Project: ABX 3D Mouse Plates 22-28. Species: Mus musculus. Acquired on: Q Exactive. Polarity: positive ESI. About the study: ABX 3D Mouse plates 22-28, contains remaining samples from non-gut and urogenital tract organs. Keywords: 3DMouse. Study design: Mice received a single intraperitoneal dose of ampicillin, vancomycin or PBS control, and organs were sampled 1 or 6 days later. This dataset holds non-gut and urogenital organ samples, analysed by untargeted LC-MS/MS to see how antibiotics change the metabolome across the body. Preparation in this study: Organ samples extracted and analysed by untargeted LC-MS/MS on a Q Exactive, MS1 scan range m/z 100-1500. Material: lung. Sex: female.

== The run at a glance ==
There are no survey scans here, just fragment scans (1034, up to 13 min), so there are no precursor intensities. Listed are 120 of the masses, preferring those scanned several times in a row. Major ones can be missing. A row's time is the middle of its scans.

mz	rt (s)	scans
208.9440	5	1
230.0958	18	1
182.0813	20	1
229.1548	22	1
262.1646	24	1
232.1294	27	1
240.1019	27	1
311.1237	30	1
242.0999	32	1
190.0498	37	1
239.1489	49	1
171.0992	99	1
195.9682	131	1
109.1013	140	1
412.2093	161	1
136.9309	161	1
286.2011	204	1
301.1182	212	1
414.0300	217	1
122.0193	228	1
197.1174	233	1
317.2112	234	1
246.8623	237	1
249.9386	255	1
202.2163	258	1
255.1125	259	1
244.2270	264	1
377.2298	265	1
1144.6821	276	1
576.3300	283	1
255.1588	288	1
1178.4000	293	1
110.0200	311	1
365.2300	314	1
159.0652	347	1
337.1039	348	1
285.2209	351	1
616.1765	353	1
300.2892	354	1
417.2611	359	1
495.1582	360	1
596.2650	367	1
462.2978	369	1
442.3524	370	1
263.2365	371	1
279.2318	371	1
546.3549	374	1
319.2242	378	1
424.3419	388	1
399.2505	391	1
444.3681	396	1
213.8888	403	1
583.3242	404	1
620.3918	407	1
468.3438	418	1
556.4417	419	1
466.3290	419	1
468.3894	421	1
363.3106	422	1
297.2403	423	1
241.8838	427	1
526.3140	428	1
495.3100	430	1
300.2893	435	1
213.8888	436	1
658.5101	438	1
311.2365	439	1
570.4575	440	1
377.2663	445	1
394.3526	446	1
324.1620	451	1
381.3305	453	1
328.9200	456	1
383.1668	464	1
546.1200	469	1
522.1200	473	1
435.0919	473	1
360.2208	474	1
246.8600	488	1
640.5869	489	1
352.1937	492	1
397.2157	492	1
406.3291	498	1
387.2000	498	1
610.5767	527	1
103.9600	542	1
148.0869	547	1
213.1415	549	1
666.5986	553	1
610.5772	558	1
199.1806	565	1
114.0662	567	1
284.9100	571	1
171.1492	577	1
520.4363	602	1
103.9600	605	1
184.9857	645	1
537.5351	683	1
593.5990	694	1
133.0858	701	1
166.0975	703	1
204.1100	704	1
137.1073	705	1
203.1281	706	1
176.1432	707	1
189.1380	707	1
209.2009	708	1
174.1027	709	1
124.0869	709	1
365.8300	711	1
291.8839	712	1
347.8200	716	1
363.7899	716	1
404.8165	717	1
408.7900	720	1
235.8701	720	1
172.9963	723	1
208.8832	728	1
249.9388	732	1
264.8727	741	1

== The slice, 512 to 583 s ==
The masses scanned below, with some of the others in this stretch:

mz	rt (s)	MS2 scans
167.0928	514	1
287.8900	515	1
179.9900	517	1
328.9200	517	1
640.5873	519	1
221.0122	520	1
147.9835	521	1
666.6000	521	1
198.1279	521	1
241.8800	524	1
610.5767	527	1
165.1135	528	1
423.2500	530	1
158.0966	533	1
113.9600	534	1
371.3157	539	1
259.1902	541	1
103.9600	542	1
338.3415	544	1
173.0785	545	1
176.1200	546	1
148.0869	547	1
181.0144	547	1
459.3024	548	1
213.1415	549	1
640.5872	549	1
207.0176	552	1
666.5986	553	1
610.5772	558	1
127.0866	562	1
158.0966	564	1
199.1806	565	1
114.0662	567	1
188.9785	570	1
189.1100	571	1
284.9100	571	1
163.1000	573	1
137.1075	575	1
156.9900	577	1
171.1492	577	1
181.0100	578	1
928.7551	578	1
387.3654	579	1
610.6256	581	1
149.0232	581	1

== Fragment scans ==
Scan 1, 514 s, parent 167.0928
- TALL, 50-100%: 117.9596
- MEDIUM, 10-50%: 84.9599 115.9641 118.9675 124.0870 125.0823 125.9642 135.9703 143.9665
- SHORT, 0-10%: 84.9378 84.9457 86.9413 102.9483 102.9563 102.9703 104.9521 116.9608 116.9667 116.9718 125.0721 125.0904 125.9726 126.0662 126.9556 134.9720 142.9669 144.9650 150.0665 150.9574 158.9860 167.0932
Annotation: Tentative composition C7H11N4O+. The call may need more than this one scan. Much of the strong signal is not assigned to this ion.

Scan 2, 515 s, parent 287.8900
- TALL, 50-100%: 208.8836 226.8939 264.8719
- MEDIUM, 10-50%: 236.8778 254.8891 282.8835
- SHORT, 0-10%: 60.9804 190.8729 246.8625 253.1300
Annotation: Likely inorganic or metal-containing ion.

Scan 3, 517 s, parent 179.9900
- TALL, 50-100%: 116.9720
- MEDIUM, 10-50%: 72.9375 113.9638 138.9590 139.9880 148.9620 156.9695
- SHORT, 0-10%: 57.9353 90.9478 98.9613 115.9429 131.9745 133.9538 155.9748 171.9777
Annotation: Likely inorganic or metal-containing ion.

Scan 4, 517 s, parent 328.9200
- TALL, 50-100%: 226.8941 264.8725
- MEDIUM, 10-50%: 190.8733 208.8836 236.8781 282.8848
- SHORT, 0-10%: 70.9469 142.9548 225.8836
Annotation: Likely inorganic or metal-containing ion.

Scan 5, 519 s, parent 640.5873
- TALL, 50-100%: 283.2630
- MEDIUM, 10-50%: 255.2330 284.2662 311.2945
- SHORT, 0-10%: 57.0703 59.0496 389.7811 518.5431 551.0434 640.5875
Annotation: Tentative composition C39H78NO5+.
Assigned peaks:
  59.0496 = C3H7O+
  283.2630 = C18H35O2+
  311.2945 = C20H39O2+
  640.5875 = precursor

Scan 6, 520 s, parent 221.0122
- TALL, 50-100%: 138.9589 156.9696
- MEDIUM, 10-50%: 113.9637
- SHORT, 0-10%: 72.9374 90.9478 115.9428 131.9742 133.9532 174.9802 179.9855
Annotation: Likely inorganic or metal-containing ion.

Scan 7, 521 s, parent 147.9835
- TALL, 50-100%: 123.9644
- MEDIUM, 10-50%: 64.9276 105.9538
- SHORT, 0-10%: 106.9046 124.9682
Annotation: Likely inorganic or metal-containing ion.

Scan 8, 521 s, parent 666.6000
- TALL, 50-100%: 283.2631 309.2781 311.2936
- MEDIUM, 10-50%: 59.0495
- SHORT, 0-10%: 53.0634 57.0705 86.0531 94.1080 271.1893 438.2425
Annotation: Tentative composition C41H80NO5+.
Assigned peaks:
  57.0705 = C4H9+
  59.0495 = C3H7O+
  283.2631 = C18H35O2+
  309.2781 = C20H37O2+
  311.2936 = C20H39O2+

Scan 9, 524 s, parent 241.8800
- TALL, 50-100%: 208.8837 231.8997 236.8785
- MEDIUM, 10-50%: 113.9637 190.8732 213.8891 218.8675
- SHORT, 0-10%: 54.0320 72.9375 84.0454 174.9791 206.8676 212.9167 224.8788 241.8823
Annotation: Likely inorganic or metal-containing ion.

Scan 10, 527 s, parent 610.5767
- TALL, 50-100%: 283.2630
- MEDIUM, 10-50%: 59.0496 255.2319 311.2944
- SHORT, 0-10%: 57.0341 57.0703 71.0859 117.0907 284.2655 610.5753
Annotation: Composition C38H76NO4+; not identified further.
Assigned peaks:
  59.0496 = C3H7O+
  255.2319 = C16H31O2+
  283.2630 = C18H35O2+
  311.2944 = C20H39O2+
  610.5753 = precursor

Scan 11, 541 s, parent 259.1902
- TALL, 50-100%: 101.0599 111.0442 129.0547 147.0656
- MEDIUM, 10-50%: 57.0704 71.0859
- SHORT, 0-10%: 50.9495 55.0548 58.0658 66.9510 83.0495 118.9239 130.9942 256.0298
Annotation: Likely Mono(2-ethylhexyl) adipate, CCCCC(CC)COC(=O)CCCCC(=O)O or a close isomer (C14H26O4, [M+H]+). Class: Fatty Acyls.
Assigned peaks:
  55.0548 = C4H7+
  57.0704 = C4H9+
  71.0859 = C5H11+
  83.0495 = C5H7O+
  101.0599 = C5H9O2+
  111.0442 = C6H7O2+
  129.0547 = C6H9O3+
  147.0656 = C6H11O4+
Ranked candidates for C14H26O4 [M+H]+:
  Mono(2-ethylhexyl) adipate, CCCCC(CC)COC(=O)CCCCC(=O)O 40%
  Diisobutyl adipate, CC(C)COC(=O)CCCCC(=O)OCC(C)C 4%
  none of these 56%

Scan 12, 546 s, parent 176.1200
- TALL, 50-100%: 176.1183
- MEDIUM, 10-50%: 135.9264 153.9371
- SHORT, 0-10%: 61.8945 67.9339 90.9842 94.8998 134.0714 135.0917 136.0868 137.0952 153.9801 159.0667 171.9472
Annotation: Small ions: 136.0868 C7H10N3+, 135.0917 C8H11N2+, 134.0714 C7H8N3+.

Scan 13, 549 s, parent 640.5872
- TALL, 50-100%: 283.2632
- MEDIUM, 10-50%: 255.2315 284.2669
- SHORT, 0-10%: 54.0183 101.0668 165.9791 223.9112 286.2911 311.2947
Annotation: Tentative composition C39H78NO5+.
Assigned peaks:
  255.2315 = C16H31O2+
  283.2632 = C18H35O2+
  311.2947 = C20H39O2+

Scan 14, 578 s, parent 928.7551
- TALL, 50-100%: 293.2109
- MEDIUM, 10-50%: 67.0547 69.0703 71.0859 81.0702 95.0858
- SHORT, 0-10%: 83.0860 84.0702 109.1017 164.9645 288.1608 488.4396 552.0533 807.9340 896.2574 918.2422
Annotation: Tentative composition C57H102NO8+.
Assigned peaks:
  67.0547 = C5H7+
  69.0703 = C5H9+
  71.0859 = C5H11+
  81.0702 = C6H9+
  83.0860 = C6H11+
  95.0858 = C7H11+
  109.1017 = C8H13+
  293.2109 = C18H29O3+

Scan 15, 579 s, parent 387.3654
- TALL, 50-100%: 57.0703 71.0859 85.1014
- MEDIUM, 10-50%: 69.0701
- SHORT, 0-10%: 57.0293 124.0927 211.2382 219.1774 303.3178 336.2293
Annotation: Tentative composition C24H51OS+.
Assigned peaks:
  57.0703 = C4H9+
  69.0701 = C5H9+
  71.0859 = C5H11+
  85.1014 = C6H13+
  219.1774 = C12H27OS+
Ranked candidates for C24H50OS [M+H]+:
  1-dodecylsulfinyldodecane, CCCCCCCCCCCCS(=O)CCCCCCCCCCCC 46%
  none of these 54%

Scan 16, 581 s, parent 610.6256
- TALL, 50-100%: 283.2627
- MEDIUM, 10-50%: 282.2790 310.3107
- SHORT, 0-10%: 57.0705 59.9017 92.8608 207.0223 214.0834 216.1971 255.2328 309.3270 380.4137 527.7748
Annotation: Tentative composition C38H80N3O2+. This ion alone may not settle the call.
Assigned peaks:
  57.0705 = C4H9+
  255.2328 = C16H31O2+
  282.2790 = C18H36NO+
  283.2627 = C18H35O2+
  309.3270 = C20H41N2+
  310.3107 = C20H40NO+

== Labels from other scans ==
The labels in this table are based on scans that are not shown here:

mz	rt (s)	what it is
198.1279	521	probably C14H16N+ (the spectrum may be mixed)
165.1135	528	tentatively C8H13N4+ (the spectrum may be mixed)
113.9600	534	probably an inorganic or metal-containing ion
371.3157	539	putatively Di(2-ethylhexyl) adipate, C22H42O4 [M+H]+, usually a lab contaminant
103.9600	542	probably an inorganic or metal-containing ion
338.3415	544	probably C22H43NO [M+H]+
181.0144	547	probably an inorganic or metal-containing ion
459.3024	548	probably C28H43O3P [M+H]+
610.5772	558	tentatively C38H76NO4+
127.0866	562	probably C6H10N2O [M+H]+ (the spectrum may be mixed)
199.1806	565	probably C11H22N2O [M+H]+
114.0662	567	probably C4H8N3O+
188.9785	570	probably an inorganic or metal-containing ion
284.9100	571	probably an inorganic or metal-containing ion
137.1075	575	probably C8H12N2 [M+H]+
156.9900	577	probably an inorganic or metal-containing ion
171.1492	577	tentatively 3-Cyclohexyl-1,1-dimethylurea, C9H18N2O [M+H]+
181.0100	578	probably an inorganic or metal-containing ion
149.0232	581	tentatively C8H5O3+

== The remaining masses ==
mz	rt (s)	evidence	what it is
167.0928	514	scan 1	tentatively C7H11N4O+ (the spectrum may be mixed)
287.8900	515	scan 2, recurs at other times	probably an inorganic or metal-containing ion (perhaps background, or a peak's tail)
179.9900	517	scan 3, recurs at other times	probably an inorganic or metal-containing ion (perhaps background, or a peak's tail)
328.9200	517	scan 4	probably an inorganic or metal-containing ion
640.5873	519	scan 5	tentatively C39H78NO5+
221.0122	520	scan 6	probably an inorganic or metal-containing ion
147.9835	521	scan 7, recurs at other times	probably an inorganic or metal-containing ion (perhaps background, or a peak's tail)
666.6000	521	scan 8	tentatively C41H80NO5+
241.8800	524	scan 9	probably an inorganic or metal-containing ion
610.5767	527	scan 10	C38H76NO4+
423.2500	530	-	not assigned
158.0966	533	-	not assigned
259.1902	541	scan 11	likely Mono(2-ethylhexyl) adipate or an isomer, C14H26O4 [M+H]+, usually a lab contaminant
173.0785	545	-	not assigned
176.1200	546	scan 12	not assigned
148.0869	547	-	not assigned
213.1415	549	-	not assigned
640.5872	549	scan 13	tentatively C39H78NO5+
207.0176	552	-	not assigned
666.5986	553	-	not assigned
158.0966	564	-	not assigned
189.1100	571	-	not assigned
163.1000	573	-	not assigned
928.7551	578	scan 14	tentatively C57H102NO8+
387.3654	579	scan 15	tentatively C24H51OS+
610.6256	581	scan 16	tentatively C38H80N3O2+